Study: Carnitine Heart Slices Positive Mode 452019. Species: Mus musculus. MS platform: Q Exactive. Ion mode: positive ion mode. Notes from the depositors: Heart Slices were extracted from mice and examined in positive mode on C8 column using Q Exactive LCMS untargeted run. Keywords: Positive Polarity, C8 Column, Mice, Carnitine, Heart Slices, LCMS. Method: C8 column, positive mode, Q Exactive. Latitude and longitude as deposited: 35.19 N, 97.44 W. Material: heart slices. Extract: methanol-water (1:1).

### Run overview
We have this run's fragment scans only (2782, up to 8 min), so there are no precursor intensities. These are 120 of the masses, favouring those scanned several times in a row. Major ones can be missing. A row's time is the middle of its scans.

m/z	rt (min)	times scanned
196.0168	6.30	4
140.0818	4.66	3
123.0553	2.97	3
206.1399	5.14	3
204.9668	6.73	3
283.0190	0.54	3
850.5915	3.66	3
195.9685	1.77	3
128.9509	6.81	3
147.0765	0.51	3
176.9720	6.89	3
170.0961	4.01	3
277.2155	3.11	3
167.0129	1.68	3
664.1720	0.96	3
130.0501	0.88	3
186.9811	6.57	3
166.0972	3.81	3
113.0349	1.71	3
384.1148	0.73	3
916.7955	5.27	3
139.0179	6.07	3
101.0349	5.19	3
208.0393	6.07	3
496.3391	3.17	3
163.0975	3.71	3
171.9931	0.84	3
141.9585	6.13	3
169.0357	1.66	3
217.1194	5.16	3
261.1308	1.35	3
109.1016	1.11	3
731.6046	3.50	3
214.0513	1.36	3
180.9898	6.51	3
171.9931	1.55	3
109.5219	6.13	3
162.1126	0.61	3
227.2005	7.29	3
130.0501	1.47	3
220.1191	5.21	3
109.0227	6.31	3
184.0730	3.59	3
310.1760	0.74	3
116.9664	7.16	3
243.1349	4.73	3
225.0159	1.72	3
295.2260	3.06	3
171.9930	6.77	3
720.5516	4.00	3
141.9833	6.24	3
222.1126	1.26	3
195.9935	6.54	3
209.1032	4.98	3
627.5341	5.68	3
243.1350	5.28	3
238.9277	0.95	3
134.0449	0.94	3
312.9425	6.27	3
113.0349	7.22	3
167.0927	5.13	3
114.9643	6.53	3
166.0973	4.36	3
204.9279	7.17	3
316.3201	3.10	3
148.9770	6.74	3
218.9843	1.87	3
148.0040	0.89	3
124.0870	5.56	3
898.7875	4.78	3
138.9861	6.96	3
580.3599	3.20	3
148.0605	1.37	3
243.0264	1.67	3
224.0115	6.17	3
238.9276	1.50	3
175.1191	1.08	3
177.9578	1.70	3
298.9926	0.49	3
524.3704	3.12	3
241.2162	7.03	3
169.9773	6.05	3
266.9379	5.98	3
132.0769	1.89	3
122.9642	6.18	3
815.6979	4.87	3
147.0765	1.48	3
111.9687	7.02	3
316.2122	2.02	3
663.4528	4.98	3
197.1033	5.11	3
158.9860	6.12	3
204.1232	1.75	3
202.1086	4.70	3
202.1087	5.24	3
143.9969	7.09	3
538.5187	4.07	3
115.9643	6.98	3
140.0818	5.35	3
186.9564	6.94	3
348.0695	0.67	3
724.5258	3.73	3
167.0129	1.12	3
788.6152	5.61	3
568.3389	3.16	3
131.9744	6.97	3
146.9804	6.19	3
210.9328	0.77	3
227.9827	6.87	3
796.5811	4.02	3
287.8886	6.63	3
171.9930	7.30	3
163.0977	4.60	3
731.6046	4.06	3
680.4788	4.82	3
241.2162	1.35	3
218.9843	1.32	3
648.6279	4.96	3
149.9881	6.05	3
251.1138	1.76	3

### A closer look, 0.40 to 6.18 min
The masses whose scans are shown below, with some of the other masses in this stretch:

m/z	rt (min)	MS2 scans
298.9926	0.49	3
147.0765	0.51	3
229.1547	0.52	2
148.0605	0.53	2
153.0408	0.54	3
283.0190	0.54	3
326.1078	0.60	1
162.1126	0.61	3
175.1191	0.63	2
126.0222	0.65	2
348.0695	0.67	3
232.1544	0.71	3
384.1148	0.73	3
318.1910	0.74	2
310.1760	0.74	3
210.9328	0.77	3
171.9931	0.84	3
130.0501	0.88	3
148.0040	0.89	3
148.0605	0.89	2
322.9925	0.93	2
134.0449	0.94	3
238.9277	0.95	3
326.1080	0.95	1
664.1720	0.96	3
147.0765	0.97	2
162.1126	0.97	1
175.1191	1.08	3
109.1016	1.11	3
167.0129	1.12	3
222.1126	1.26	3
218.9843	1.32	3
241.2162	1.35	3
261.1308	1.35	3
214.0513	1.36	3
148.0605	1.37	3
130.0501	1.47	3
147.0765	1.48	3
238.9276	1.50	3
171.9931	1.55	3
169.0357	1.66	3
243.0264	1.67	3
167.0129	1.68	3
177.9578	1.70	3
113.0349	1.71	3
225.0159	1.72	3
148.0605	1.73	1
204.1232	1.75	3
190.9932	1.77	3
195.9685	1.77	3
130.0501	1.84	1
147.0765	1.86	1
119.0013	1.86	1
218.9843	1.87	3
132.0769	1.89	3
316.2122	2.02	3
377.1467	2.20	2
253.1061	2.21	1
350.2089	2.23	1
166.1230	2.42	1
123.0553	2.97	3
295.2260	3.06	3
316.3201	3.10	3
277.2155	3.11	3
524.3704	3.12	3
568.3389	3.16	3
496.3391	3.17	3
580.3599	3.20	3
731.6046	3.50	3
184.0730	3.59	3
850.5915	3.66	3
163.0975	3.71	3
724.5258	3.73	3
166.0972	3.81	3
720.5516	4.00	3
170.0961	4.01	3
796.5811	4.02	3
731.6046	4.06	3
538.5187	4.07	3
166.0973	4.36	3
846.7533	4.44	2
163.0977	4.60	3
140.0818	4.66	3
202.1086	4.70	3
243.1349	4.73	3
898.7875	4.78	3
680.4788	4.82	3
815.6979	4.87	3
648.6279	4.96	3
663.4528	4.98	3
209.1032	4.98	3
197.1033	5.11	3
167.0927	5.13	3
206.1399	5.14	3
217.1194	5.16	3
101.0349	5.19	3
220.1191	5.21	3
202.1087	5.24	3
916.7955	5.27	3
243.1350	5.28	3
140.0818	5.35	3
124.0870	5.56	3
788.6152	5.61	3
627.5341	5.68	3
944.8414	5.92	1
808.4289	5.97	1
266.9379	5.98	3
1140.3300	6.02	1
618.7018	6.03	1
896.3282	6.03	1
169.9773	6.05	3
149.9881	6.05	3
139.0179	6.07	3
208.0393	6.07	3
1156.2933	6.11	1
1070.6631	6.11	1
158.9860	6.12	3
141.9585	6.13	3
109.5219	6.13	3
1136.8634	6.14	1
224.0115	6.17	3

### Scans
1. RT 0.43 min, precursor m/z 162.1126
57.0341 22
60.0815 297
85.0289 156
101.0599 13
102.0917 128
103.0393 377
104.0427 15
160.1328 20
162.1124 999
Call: Composition C7H16NO3+; not identified further. Class: Organonitrogen compounds.
Assigned peaks:
- 57.0341 C3H5O+
- 60.0815 C3H10N+
- 85.0289 C4H5O2+
- 102.0917 C5H12NO+ (loss of C2H4O2)
- 103.0393 C4H7O3+ (loss of C3H9N)
- 162.1124 C7H16NO3+ (precursor)

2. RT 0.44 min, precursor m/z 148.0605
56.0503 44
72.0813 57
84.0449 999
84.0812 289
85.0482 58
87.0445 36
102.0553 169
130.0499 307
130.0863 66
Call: C5H9NO4, seen as [M+H]+. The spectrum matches glutamic acid, O=C(O)C(N)CCC(=O)O (MSI level 2). No standard was run, so an isomer is possible. (Organic acids and derivatives > Carboxylic acids and derivatives).
Assigned peaks:
- 56.0503 C3H6N+ (loss of C2H4O4)
- 84.0449 C4H6NO+ (loss of CH2O2 + H2O)
- 102.0553 C4H8NO2+ (loss of CH2O2)
- 130.0499 C5H8NO3+ (loss of H2O)

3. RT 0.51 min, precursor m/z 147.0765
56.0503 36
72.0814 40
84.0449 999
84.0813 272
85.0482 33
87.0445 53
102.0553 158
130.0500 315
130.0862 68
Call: C5H10N2O3, seen as [M+H]+. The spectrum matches Glutamine, O=C(N)CCC(N)C(=O)O (MSI level 2). Compound class: Organic acids and derivatives > Carboxylic acids and derivatives.
Assigned peaks:
- 56.0503 C3H6N+ (loss of C2H5NO3)
- 84.0449 C4H6NO+ (loss of CH5NO2)
- 102.0553 C4H8NO2+ (loss of CH3NO)
- 130.0500 C5H8NO3+ (loss of NH3)

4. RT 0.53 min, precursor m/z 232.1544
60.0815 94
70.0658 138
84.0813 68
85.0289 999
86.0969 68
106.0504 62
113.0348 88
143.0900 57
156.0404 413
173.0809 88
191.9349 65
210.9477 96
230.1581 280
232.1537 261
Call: Level 3: CAR 4:0 | C11H21NO4 | [M+H]+.
Assigned peaks:
- 60.0815 C3H10N+
- 70.0658 C4H8N+
- 84.0813 C5H10N+
- 85.0289 C4H5O2+
- 86.0969 C5H12N+
- 106.0504 C3H8NO3+
- 173.0809 C8H13O4+ (loss of C3H9N)
- 232.1537 C11H22NO4+ (precursor)

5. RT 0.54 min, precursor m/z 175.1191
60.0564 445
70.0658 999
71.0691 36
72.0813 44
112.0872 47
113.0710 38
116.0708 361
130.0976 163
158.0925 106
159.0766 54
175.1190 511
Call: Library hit: Arginine; C6H14N4O2; [M+H]+; N=C(N)NCCCC(N)C(=O)O. Compound class: Organic acids and derivatives / Carboxylic acids and derivatives.
Assigned peaks:
- 70.0658 C4H8N+
- 72.0813 C4H10N+
- 112.0872 C5H10N3+ (loss of CH5NO2)
- 116.0708 C5H10NO2+ (*CCCC(N)C(=O)O)
- 130.0976 C5H12N3O+ (loss of CH3NO)
- 158.0925 C6H12N3O2+ (loss of NH3)
- 175.1190 C6H15N4O2+ (precursor)

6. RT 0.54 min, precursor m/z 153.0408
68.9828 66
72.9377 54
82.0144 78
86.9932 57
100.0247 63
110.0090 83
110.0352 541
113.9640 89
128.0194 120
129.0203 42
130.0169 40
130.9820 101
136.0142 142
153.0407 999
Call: C5H5N4O2+; most likely C5H4N4O2 as [M+H]+. No structure assigned.
Candidates for C5H4N4O2 [M+H]+, with the chance of each:
- Oxypurinol, O=c1nc2[nH][nH]cc-2c(=O)[nH]1: 0.28
- 3-hydroxy-7H-purin-6-one, O=c1ncn(O)c2nc[nH]c12: 0.04
- none of these: 0.68
Assigned peaks:
- 110.0352 C4H4N3O+ (loss of HNCO)
- 153.0407 C5H5N4O2+ (precursor)

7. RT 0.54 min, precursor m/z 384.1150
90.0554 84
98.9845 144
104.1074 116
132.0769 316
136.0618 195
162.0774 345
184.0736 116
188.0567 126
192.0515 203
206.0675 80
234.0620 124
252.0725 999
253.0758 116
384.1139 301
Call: [M+H]+ of C14H17N5O8. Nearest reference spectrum S-N6-succinyladenosine, O=C(O)CC(Nc1ncnc2c1ncn2C1OC(CO)C(O)C1O)C(=O)O; the fit is partial, so an isomer is as likely. Class: Nucleosides, nucleotides, and analogues > Purine nucleosides.
Assigned peaks:
- 136.0618 C5H6N5+
- 384.1139 C14H18N5O8+ (precursor)

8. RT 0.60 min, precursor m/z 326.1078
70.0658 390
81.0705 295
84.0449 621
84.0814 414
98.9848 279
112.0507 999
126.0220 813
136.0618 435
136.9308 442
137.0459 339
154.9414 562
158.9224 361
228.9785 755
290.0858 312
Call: Composition C11H20NO10+; not identified further. This scan alone may not settle the call.

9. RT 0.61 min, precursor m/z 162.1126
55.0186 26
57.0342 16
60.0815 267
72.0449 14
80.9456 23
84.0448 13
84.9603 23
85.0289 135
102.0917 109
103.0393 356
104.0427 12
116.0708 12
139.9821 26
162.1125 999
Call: Putatively Carnitine (C7H15NO3, [M+H]+): C[N+](C)(C)CC(O)CC(=O)[O-]. Class: Organic nitrogen compounds > Organonitrogen compounds.
Assigned peaks:
- 57.0342 C3H5O+
- 60.0815 C3H10N+ protonated trimethylamine
- 85.0289 C4H5O2+ acylcarnitine marker
- 102.0917 C5H12NO+ (loss of C2H4O2)
- 103.0393 C4H7O3+ (loss of C3H9N)
- 162.1125 C7H16NO3+ (precursor)

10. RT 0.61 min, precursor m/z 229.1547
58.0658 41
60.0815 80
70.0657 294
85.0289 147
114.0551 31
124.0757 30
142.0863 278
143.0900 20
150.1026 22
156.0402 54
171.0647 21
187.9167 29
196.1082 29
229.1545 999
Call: Composition C11H21N2O3+; not identified further.
Assigned peaks:
- 58.0658 C3H8N+
- 60.0815 C3H10N+
- 70.0657 C4H8N+
- 85.0289 C4H5O2+
- 114.0551 C5H8NO2+
- 124.0757 C7H10NO+
- 142.0863 C7H12NO2+ (loss of C4H9NO)
- 229.1545 C11H21N2O3+ (precursor)

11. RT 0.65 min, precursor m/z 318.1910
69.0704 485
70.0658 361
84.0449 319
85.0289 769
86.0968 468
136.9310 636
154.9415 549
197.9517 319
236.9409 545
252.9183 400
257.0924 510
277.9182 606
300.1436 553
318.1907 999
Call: [M+H]+ of CAR 8:1;O2, C15H27NO6 (rule-based lipid annotation).
Assigned peaks:
- 69.0704 C5H9+
- 70.0658 C4H8N+
- 84.0449 C4H6NO+
- 85.0289 C4H5O2+
- 86.0968 C5H12N+
- 318.1907 C15H28NO6+ (precursor)

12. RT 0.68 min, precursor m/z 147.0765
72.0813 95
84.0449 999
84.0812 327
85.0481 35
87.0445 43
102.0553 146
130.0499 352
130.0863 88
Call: Neutral formula C5H10N2O3 ([M+H]+); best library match Glutamine, SMILES NC(=O)CCC(N)C(=O)O. Compound class: Organic acids and derivatives > Carboxylic acids and derivatives.
Assigned peaks:
- 84.0449 C4H6NO+ (loss of CH5NO2)
- 102.0553 C4H8NO2+ (loss of CH3NO)
- 130.0499 C5H8NO3+ (loss of NH3)

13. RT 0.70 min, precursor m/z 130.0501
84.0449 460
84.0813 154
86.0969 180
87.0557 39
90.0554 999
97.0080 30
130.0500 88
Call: Composition C5H8NO3+; not identified further. Class: Carboxylic acids and derivatives.
Assigned peaks:
- 84.0449 C4H6NO+ (loss of CH2O2)
- 130.0500 C5H8NO3+ (precursor)

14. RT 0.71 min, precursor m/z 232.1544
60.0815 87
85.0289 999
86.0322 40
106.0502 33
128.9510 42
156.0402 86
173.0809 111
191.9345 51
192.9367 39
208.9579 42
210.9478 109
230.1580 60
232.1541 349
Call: Fragments are those of a acylcarnitine. Mass fits CAR 4:0, C11H21NO4, as [M+H]+. The spectrum gives chain length, not branching or attachment site.
Assigned peaks:
- 60.0815 C3H10N+
- 85.0289 C4H5O2+
- 173.0809 C8H13O4+ (loss of C3H9N)
- 232.1541 C11H22NO4+ (precursor)

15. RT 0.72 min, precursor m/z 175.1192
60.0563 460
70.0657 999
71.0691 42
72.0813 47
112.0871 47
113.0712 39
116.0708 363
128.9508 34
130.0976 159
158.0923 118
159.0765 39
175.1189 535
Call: Putatively Arginine (C6H14N4O2, [M+H]+): C(CCNC(=N)N)C(N)C(=O)O. Class: Organic acids and derivatives > Carboxylic acids and derivatives.
Assigned peaks:
- 70.0657 C4H8N+
- 72.0813 C4H10N+
- 112.0871 C5H10N3+ (loss of CH5NO2)
- 116.0708 C5H10NO2+ (*CCCC(N)C(=O)O)
- 130.0976 C5H12N3O+ (loss of CH3NO)
- 158.0923 C6H12N3O2+ (loss of NH3)
- 175.1189 C6H15N4O2+ (precursor)

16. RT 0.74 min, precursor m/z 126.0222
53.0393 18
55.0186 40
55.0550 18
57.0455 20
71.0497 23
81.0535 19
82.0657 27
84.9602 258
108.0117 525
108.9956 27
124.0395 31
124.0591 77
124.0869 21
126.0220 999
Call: C2H7NO3S, seen as [M+H]+; assigned to Taurine, NCCS(=O)(=O)O. Class: Organic sulfonic acids and derivatives.
Candidates for C2H7NO3S [M+H]+, with the chance of each:
- Taurine, NCCS(=O)(=O)O: 0.93
- none of these: 0.07
Assigned peaks:
- 108.0117 C2H6NO2S+ (loss of H2O)
- 108.9956 C2H5O3S+ (loss of NH3)
- 126.0220 C2H8NO3S+ (precursor)

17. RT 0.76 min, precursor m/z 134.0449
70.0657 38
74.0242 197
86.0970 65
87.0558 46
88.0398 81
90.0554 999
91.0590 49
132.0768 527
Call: C4H8NO4+; most likely C4H7NO4 as [M+H]+. No structure assigned. Class: Carboxylic acids and derivatives.
Candidates for C4H7NO4 [M+H]+, with the chance of each:
- 2-(carboxyamino)propanoic acid, CC(NC(=O)O)C(=O)O: 0.14
- Aspartic acid, NC(CC(=O)O)C(=O)O: 0.06
- 2-[carboxy(methyl)amino]acetic acid, CN(CC(=O)O)C(=O)O: 0.04
- none of these: 0.76
Assigned peaks:
- 74.0242 C2H4NO2+ (loss of C2H4O2)
- 88.0398 C3H6NO2+ (loss of CH2O2)
- 90.0554 C3H8NO2+ (loss of CO2)

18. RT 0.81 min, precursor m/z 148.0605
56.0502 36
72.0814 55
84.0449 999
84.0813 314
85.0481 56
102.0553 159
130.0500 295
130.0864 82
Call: Level 3: C5H9NO4 | [M+H]+ | glutamic acid or isomer | C(N)(CCC(=O)O)C(=O)O. Compound class: Organic acids and derivatives > Carboxylic acids and derivatives.
Assigned peaks:
- 56.0502 C3H6N+ (loss of C2H4O4)
- 84.0449 C4H6NO+ (loss of CH2O2 + H2O)
- 102.0553 C4H8NO2+ (loss of CH2O2)
- 130.0500 C5H8NO3+ (loss of H2O)

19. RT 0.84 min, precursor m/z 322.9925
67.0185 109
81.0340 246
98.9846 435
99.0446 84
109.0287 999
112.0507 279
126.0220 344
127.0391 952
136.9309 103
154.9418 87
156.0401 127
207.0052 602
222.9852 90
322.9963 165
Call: Composition C6H13O11P2+; not identified further. Class: Organooxygen compounds.
Assigned peaks:
- 67.0185 C4H3O+
- 81.0340 C5H5O+
- 98.9846 H4O4P+
- 99.0446 C5H7O2+
- 109.0287 C6H5O2+
- 127.0391 C6H7O3+
- 322.9963 C6H13O11P2+ (precursor)

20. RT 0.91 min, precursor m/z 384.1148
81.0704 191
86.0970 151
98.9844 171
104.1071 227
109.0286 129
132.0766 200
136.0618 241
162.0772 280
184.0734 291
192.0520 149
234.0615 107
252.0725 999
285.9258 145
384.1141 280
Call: C14H17N5O8, seen as [M+H]+; assigned to S-N6-succinyladenosine, O=C(O)CC(Nc1ncnc2c1ncn2C1OC(CO)C(O)C1O)C(=O)O. Class: Purine nucleosides.
Candidates for C14H17N5O8 [M+H]+, with the chance of each:
- S-N6-succinyladenosine, O=C(O)CC(Nc1ncnc2c1ncn2C1OC(CO)C(O)C1O)C(=O)O: 0.91
- none of these: 0.09
Assigned peaks:
- 81.0704 C6H9+
- 86.0970 C5H12N+
- 109.0286 C6H5O2+
- 132.0766 C4H10N3O2+
- 192.0520 C7H6N5O2+
- 234.0615 C8H12NO7+
- 384.1141 C14H18N5O8+ (precursor)

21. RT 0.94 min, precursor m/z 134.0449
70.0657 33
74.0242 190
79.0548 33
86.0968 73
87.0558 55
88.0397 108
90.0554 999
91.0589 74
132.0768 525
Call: C4H8NO4+; most likely C4H7NO4 as [M+H]+. No structure assigned. Class: Carboxylic acids and derivatives.
Candidates for C4H7NO4 [M+H]+, with the chance of each:
- 2-(carboxyamino)propanoic acid, CC(NC(=O)O)C(=O)O: 0.14
- Aspartic acid, NC(CC(=O)O)C(=O)O: 0.06
- 2-[carboxy(methyl)amino]acetic acid, CN(CC(=O)O)C(=O)O: 0.04
- none of these: 0.76
Assigned peaks:
- 74.0242 C2H4NO2+ (loss of C2H4O2)
- 88.0397 C3H6NO2+ (loss of CH2O2)
- 90.0554 C3H8NO2+ (loss of CO2)

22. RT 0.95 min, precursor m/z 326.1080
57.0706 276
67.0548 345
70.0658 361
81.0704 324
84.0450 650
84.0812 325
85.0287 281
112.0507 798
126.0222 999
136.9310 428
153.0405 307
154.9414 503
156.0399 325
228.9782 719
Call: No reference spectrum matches. No confident formula. Small ions: 112.0507 C4H6N3O+, 85.0287 C4H5O2+, 84.0812 C5H10N+, 84.0450 C4H6NO+, 81.0704 C6H9+, 70.0658 C4H8N+, 67.0548 C5H7+, 57.0706 C4H9+. Commonly read as 84.0812 (lysine or pipecolate immonium), 84.0450 (glutamate or glutamine fragment), 70.0658 (proline immonium), though other structures fit.

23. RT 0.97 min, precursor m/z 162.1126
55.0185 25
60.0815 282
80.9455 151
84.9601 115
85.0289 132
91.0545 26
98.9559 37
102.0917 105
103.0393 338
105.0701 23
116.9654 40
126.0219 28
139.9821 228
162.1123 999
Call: Composition C7H16NO3+; not identified further.
Assigned peaks:
- 55.0185 C3H3O+
- 60.0815 C3H10N+
- 85.0289 C4H5O2+
- 91.0545 C7H7+
- 102.0917 C5H12NO+ (loss of C2H4O2)
- 103.0393 C4H7O3+ (loss of C3H9N)
- 162.1123 C7H16NO3+ (precursor)

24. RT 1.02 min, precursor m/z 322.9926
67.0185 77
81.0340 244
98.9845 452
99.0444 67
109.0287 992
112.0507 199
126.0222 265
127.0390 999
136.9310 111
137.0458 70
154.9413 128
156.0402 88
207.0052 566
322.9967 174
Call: Composition C6H13O11P2+; not identified further. Class: Organooxygen compounds.
Assigned peaks:
- 67.0185 C4H3O+
- 81.0340 C5H5O+
- 98.9845 H4O4P+
- 99.0444 C5H7O2+
- 109.0287 C6H5O2+
- 127.0390 C6H7O3+
- 137.0458 C4H9O5+
- 322.9967 C6H13O11P2+ (precursor)

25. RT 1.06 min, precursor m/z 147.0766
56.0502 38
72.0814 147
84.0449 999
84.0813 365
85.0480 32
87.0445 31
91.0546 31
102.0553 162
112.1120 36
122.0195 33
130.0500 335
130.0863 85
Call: C5H10N2O3, seen as [M+H]+; assigned to Glutamine, NC(=O)CCC(N)C(=O)O. Class: Carboxylic acids and derivatives.
Candidates for C5H10N2O3 [M+H]+, with the chance of each:
- Glutamine, NC(=O)CCC(N)C(=O)O: 0.91
- none of these: 0.09
Assigned peaks:
- 72.0814 C4H10N+ (loss of CHNO3)
- 84.0449 C4H6NO+ (loss of CH5NO2)
- 102.0553 C4H8NO2+ (loss of CH3NO)
- 130.0500 C5H8NO3+ (loss of NH3)

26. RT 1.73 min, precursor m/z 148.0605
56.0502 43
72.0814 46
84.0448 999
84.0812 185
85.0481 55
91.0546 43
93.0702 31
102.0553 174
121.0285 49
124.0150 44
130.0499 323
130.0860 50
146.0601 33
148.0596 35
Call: C5H9NO4, seen as [M+H]+; assigned to glutamic acid, NC(CCC(=O)O)C(=O)O. Class: Carboxylic acids and derivatives.
Candidates for C5H9NO4 [M+H]+, with the chance of each:
- glutamic acid, NC(CCC(=O)O)C(=O)O: 0.93
- none of these: 0.07
Assigned peaks:
- 56.0502 C3H6N+ (loss of C2H4O4)
- 84.0448 C4H6NO+ (loss of CH2O2 + H2O)
- 102.0553 C4H8NO2+ (loss of CH2O2)
- 130.0499 C5H8NO3+ (loss of H2O)
- 148.0596 C5H10NO4+ (precursor)

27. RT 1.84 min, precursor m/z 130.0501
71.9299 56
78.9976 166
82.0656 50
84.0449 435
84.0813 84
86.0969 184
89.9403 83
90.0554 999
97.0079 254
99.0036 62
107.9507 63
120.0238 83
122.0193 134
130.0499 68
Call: Composition C5H8NO3+; not identified further.
Candidates for C5H7NO3 [M+H]+, with the chance of each:
- Pyroglutamic acid, O=C1CCC(C(=O)O)N1: 0.13
- none of these: 0.87
Assigned peaks:
- 84.0449 C4H6NO+ (loss of CH2O2)
- 130.0499 C5H8NO3+ (precursor)

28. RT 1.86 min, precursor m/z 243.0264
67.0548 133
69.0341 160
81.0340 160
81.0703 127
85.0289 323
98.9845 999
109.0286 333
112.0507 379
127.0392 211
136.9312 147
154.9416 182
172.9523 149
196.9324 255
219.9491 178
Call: Composition C6H12O8P+; not identified further. This ion alone may not settle the call.
Assigned peaks:
- 67.0548 C5H7+
- 69.0341 C4H5O+
- 81.0340 C5H5O+
- 85.0289 C4H5O2+
- 98.9845 H4O4P+
- 109.0286 C6H5O2+
- 127.0392 C6H7O3+

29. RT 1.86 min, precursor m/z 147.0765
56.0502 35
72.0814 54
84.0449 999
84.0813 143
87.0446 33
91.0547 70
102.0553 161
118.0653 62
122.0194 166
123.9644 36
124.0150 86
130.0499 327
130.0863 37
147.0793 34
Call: [M+H]+ of C5H10N2O3, probably Glutamine, NC(=O)CCC(N)C(=O)O. Class: Carboxylic acids and derivatives.
Candidates for C5H10N2O3 [M+H]+, with the chance of each:
- Glutamine, NC(=O)CCC(N)C(=O)O: 0.89
- none of these: 0.11
Assigned peaks:
- 72.0814 C4H10N+ (loss of CHNO3)
- 84.0449 C4H6NO+ (loss of CH5NO2)
- 102.0553 C4H8NO2+ (loss of CH3NO)
- 130.0499 C5H8NO3+ (loss of NH3)

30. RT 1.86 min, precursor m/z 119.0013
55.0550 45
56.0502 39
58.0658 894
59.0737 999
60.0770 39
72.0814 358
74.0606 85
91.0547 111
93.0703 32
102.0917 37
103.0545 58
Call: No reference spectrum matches. No confident formula.

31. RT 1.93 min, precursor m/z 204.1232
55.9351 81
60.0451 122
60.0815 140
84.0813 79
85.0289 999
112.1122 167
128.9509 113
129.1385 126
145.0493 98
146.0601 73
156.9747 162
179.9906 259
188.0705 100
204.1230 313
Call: Composition C9H18NO4+; not identified further.
Candidates for C9H18NO4 [M]+, with the chance of each:
- Acetylcarnitine, CC(=O)OC(CC(=O)O)C[N+](C)(C)C: 0.19
- none of these: 0.81
Assigned peaks:
- 60.0451 C2H6NO+
- 60.0815 C3H10N+
- 84.0813 C5H10N+
- 85.0289 C4H5O2+
- 112.1122 C7H14N+ (loss of C2H4O4)
- 145.0493 C6H9O4+ (loss of C3H9N)
- 204.1230 C9H18NO4+ (precursor)

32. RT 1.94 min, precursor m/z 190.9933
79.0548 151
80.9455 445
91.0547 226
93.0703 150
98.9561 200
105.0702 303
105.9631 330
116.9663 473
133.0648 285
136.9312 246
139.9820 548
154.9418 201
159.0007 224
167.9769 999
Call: Likely inorganic or metal-containing ion. This scan alone may not settle the call.

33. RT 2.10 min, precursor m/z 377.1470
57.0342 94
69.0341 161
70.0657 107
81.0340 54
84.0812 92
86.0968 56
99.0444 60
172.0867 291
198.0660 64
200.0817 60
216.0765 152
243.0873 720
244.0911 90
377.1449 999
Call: Neutral formula C17H20N4O6 ([M+H]+); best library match Riboflavin, SMILES Cc1cc2nc3c(=O)[nH]c(=O)nc-3n(CC(O)C(O)C(O)CO)c2cc1C. Belongs to Pteridines and derivatives.
Assigned peaks:
- 57.0342 C3H5O+
- 69.0341 C4H5O+
- 81.0340 C5H5O+
- 99.0444 C5H7O2+
- 172.0867 C10H10N3+
- 198.0660 C11H8N3O+
- 200.0817 C11H10N3O+
- 216.0765 C11H10N3O2+
- 377.1449 C17H21N4O6+ (precursor)

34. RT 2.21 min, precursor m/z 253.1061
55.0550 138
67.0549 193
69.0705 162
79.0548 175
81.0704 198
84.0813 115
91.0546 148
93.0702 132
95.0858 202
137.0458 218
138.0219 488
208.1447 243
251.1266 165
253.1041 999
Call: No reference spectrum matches. No confident formula. Mass differences fit C6H10O5 to 91.0546. Small ions: 95.0858 C7H11+, 93.0702 C7H9+, 91.0546 C7H7+, 84.0813 C5H10N+, 81.0704 C6H9+, 79.0548 C6H7+, 69.0705 C5H9+, 67.0549 C5H7+, 55.0550 C4H7+. Commonly read as 91.0546 (benzyl or tropylium), 84.0813 (lysine or pipecolate immonium), though other structures fit.

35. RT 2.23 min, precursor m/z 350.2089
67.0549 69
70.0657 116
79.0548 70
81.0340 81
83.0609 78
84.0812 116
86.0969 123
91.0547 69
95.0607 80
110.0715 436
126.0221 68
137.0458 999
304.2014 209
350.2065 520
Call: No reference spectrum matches. No confident formula. Small ions: 110.0715 C5H8N3+, 95.0607 C5H7N2+, 91.0547 C7H7+, 86.0969 C5H12N+, 84.0812 C5H10N+, 83.0609 C4H7N2+, 81.0340 C5H5O+, 79.0548 C6H7+, 70.0657 C4H8N+, 67.0549 C5H7+. Commonly read as 110.0715 (histidine immonium), though other structures fit.

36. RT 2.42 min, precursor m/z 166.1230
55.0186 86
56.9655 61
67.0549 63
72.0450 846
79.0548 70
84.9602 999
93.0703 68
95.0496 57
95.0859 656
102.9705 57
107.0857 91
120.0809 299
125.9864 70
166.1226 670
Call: Tentative composition C10H16NO+.
Assigned peaks:
- 55.0186 C3H3O+
- 67.0549 C5H7+ (loss of C5H9NO)
- 72.0450 C3H6NO+ (loss of C7H10)
- 79.0548 C6H7+ (loss of C4H9NO)
- 93.0703 C7H9+ (loss of C3H7NO)
- 95.0496 C6H7O+ (loss of C4H9N)
- 95.0859 C7H11+ (loss of C3H5NO)
- 107.0857 C8H11+ (loss of C2H5NO)
- 120.0809 C8H10N+ (loss of C2H6O)
- 166.1226 C10H16NO+ (precursor)

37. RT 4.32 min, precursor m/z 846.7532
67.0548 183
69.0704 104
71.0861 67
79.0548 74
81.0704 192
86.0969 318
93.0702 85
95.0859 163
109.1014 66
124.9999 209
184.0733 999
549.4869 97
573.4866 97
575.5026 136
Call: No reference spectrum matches. No confident formula. Small ions: 109.1014 C8H13+, 95.0859 C7H11+, 93.0702 C7H9+, 86.0969 C5H12N+, 81.0704 C6H9+, 79.0548 C6H7+, 71.0861 C5H11+, 69.0704 C5H9+, 67.0548 C5H7+.

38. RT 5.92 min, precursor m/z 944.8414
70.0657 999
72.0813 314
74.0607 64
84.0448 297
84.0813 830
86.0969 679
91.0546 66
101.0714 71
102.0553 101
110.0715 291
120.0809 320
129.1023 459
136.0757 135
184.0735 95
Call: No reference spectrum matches. No confident formula. Small ions: 120.0809 C8H10N+, 110.0715 C5H8N3+, 102.0553 C4H8NO2+, 101.0714 C4H9N2O+, 91.0546 C7H7+, 86.0969 C5H12N+, 84.0813 C5H10N+, 84.0448 C4H6NO+, 74.0607 C3H8NO+, 72.0813 C4H10N+, 70.0657 C4H8N+. Commonly read as 120.0809 (phenylalanine immonium), 110.0715 (histidine immonium), 84.0813 (lysine or pipecolate immonium), though other structures fit.

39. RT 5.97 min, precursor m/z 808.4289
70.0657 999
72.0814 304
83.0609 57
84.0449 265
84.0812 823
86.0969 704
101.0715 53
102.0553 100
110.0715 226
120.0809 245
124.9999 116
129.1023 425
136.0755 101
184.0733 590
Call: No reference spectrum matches. No confident formula. Small ions: 120.0809 C8H10N+, 110.0715 C5H8N3+, 102.0553 C4H8NO2+, 101.0715 C4H9N2O+, 86.0969 C5H12N+, 84.0812 C5H10N+, 84.0449 C4H6NO+, 83.0609 C4H7N2+, 72.0814 C4H10N+, 70.0657 C4H8N+. Commonly read as 120.0809 (phenylalanine immonium), 110.0715 (histidine immonium), 84.0812 (lysine or pipecolate immonium), though other structures fit.

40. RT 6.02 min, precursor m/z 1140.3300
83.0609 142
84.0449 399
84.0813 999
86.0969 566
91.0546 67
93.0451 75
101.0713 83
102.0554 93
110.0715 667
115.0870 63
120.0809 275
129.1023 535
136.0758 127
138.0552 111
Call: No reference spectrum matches. No confident formula. Small ions: 138.0552 C7H8NO2+, 120.0809 C8H10N+, 115.0870 C5H11N2O+, 110.0715 C5H8N3+, 102.0554 C4H8NO2+, 101.0713 C4H9N2O+, 93.0451 C5H5N2+, 91.0546 C7H7+, 86.0969 C5H12N+, 84.0813 C5H10N+, 84.0449 C4H6NO+, 83.0609 C4H7N2+. Commonly read as 120.0809 (phenylalanine immonium), 110.0715 (histidine immonium), 86.0969 (leucine or isoleucine immonium), though other structures fit.

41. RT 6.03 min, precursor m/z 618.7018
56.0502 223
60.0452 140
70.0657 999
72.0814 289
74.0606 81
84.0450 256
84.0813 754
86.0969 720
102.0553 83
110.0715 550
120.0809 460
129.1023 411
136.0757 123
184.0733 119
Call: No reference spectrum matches. No confident formula. Small ions: 120.0809 C8H10N+, 110.0715 C5H8N3+, 102.0553 C4H8NO2+, 86.0969 C5H12N+, 84.0813 C5H10N+, 84.0450 C4H6NO+, 74.0606 C3H8NO+, 72.0814 C4H10N+, 70.0657 C4H8N+, 60.0452 C2H6NO+, 56.0502 C3H6N+. Commonly read as 120.0809 (phenylalanine immonium), 110.0715 (histidine immonium), 84.0813 (lysine or pipecolate immonium), though other structures fit.

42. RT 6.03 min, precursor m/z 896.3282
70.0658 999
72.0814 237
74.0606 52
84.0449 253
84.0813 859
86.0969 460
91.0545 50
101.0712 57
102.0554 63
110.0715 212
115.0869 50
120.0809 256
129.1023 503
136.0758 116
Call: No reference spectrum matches. No confident formula. Small ions: 120.0809 C8H10N+, 110.0715 C5H8N3+, 102.0554 C4H8NO2+, 101.0712 C4H9N2O+, 91.0545 C7H7+, 86.0969 C5H12N+, 84.0813 C5H10N+, 84.0449 C4H6NO+, 74.0606 C3H8NO+, 72.0814 C4H10N+, 70.0658 C4H8N+. Commonly read as 120.0809 (phenylalanine immonium), 110.0715 (histidine immonium), 84.0813 (lysine or pipecolate immonium), though other structures fit.

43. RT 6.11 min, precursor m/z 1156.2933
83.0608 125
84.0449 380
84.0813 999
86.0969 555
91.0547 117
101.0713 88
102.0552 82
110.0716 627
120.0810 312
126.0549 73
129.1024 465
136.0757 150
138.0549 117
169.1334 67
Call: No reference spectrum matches. No confident formula. Small ions: 120.0810 C8H10N+, 110.0716 C5H8N3+, 102.0552 C4H8NO2+, 101.0713 C4H9N2O+, 91.0547 C7H7+, 86.0969 C5H12N+, 84.0813 C5H10N+, 84.0449 C4H6NO+, 83.0608 C4H7N2+. Commonly read as 120.0810 (phenylalanine immonium), 110.0716 (histidine immonium), 86.0969 (leucine or isoleucine immonium), though other structures fit.

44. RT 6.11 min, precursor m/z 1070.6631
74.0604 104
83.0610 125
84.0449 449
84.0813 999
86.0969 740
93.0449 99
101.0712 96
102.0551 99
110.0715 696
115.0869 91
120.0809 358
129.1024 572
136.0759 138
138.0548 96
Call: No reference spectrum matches. No confident formula. Small ions: 120.0809 C8H10N+, 115.0869 C5H11N2O+, 110.0715 C5H8N3+, 102.0551 C4H8NO2+, 101.0712 C4H9N2O+, 93.0449 C5H5N2+, 86.0969 C5H12N+, 84.0813 C5H10N+, 84.0449 C4H6NO+, 83.0610 C4H7N2+, 74.0604 C3H8NO+. Commonly read as 120.0809 (phenylalanine immonium), 110.0715 (histidine immonium), 86.0969 (leucine or isoleucine immonium), though other structures fit.

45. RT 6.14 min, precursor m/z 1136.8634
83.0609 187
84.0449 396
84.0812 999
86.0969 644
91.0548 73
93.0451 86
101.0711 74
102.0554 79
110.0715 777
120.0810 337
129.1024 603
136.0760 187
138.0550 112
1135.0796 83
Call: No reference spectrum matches. No confident formula. Small ions: 136.0760 C8H10NO+, 120.0810 C8H10N+, 110.0715 C5H8N3+, 102.0554 C4H8NO2+, 101.0711 C4H9N2O+, 93.0451 C5H5N2+, 91.0548 C7H7+, 86.0969 C5H12N+, 84.0812 C5H10N+, 84.0449 C4H6NO+, 83.0609 C4H7N2+. Commonly read as 136.0760 (tyrosine immonium), 120.0810 (phenylalanine immonium), 110.0715 (histidine immonium), though other structures fit.

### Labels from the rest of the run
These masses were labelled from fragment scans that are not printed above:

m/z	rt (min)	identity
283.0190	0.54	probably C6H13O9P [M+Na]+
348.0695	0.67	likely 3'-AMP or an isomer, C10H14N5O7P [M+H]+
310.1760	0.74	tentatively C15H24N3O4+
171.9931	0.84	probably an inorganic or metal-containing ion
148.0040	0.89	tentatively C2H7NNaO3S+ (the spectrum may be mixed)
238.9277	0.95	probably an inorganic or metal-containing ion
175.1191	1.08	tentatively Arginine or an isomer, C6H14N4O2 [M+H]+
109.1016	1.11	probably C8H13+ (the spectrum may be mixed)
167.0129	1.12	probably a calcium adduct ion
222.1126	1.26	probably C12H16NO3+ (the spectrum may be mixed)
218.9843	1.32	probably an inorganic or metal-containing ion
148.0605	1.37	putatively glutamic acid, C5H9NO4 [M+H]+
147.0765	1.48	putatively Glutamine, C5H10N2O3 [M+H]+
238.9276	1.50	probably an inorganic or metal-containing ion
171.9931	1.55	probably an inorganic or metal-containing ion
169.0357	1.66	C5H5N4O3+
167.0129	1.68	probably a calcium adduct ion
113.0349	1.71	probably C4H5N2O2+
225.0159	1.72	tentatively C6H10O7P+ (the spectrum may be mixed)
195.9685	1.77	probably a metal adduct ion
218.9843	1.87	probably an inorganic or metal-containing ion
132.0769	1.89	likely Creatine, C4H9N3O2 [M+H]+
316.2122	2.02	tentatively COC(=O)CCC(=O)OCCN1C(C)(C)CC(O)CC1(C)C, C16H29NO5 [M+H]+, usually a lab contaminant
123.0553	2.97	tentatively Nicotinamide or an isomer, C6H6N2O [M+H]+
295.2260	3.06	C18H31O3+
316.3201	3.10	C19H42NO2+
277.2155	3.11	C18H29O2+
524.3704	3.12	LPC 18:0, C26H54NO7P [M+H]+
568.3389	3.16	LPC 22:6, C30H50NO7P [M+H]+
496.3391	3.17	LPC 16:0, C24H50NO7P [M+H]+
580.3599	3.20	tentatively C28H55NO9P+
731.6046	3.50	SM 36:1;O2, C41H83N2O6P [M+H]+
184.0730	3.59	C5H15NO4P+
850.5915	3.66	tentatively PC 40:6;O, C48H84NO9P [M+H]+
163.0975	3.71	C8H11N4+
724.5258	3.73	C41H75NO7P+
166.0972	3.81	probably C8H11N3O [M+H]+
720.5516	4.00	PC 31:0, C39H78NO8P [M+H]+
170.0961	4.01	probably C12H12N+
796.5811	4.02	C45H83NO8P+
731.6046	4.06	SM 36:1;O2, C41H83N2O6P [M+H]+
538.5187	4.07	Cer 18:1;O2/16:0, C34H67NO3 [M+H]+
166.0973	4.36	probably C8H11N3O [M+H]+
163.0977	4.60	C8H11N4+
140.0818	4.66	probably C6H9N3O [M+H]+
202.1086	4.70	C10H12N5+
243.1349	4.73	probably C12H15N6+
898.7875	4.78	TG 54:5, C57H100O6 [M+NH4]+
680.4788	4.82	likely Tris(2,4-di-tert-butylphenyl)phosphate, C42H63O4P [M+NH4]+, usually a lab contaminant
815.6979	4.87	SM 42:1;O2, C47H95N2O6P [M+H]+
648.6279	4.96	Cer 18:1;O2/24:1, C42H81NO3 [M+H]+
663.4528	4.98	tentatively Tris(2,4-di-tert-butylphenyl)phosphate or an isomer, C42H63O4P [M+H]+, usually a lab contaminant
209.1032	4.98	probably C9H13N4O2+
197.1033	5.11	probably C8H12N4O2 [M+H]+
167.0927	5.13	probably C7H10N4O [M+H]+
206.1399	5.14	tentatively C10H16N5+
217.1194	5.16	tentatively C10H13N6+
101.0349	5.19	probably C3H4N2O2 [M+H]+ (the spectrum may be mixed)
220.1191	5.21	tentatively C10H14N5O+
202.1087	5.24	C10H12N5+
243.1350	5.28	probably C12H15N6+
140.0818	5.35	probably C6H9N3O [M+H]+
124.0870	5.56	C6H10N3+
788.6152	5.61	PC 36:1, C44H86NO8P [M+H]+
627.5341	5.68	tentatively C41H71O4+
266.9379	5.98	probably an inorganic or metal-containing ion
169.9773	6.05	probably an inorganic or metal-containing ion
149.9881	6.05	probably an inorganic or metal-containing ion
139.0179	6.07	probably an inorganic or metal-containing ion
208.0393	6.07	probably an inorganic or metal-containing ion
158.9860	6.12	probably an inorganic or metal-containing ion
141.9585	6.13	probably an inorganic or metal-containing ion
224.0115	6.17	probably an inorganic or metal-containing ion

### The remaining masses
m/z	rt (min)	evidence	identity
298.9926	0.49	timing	probably [M+K]+ of the molecule that gives 283.0190 (C6H13O9P)
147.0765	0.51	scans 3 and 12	putatively Glutamine, C5H10N2O3 [M+H]+
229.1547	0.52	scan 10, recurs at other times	C11H21N2O3+ (perhaps background, or a peak's tail)
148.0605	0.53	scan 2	putatively glutamic acid, C5H9NO4 [M+H]+
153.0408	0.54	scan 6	probably C5H4N4O2 [M+H]+
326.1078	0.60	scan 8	probably C11H20NO10+
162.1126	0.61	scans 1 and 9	putatively Carnitine, C7H15NO3 [M+H]+
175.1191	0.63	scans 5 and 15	putatively Arginine, C6H14N4O2 [M+H]+
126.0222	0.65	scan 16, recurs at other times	Taurine, C2H7NO3S [M+H]+ (perhaps background, or a peak's tail)
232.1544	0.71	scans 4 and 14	CAR 4:0, C11H21NO4 [M+H]+
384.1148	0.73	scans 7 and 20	S-N6-succinyladenosine, C14H17N5O8 [M+H]+
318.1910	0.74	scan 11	CAR 8:1;O2, C15H27NO6 [M+H]+
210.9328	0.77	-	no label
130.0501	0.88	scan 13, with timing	probably [M+H-H2O]+ of the molecule that gives 148.0605 (tentatively glutamic acid or an isomer)
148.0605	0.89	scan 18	tentatively glutamic acid or an isomer, C5H9NO4 [M+H]+
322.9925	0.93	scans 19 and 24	C6H13O11P2+
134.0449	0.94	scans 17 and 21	probably C4H7NO4 [M+H]+
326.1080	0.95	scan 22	no label
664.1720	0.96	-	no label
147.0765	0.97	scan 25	Glutamine, C5H10N2O3 [M+H]+
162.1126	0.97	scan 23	C7H16NO3+
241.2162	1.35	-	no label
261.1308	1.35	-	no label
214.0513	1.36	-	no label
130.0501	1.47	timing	probably [M+H-NH3]+ of the molecule that gives 147.0765 (putatively Glutamine)
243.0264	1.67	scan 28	probably C6H12O8P+
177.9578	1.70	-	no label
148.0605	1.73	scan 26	glutamic acid, C5H9NO4 [M+H]+
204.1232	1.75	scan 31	C9H18NO4+
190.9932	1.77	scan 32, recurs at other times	probably an inorganic or metal-containing ion (perhaps background, or a peak's tail)
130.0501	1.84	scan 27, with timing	probably [M+H-NH3]+ of the molecule that gives 147.0765 (likely Glutamine)
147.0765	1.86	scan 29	likely Glutamine, C5H10N2O3 [M+H]+
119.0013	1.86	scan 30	no label
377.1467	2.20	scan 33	putatively Riboflavin, C17H20N4O6 [M+H]+
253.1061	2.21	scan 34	no label
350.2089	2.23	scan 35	no label
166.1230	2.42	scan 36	tentatively C10H16NO+
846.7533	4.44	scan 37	no label
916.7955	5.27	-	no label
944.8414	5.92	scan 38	no label
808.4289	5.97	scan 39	no label
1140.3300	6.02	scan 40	no label
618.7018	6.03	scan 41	no label
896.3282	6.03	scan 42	no label
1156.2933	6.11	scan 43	no label
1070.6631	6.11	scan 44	no label
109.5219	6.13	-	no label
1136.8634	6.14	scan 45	no label

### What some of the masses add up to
- At 0.54 min, 2 masses probably come from one molecule, C6H13O9P: 283.0190 [M+Na]+ and 298.9926 [M+K]+.
- At 0.89 min, 2 masses probably come from one molecule, tentatively glutamic acid or an isomer (C5H9NO4): 148.0605 [M+H]+ and 130.0501 [M+H-H2O]+.
- At 1.48 min, 2 masses probably come from one molecule, putatively Glutamine (C5H10N2O3): 147.0765 [M+H]+ and 130.0501 [M+H-NH3]+.
- At 1.86 min, 2 masses probably come from one molecule, likely Glutamine (C5H10N2O3): 147.0765 [M+H]+ and 130.0501 [M+H-NH3]+.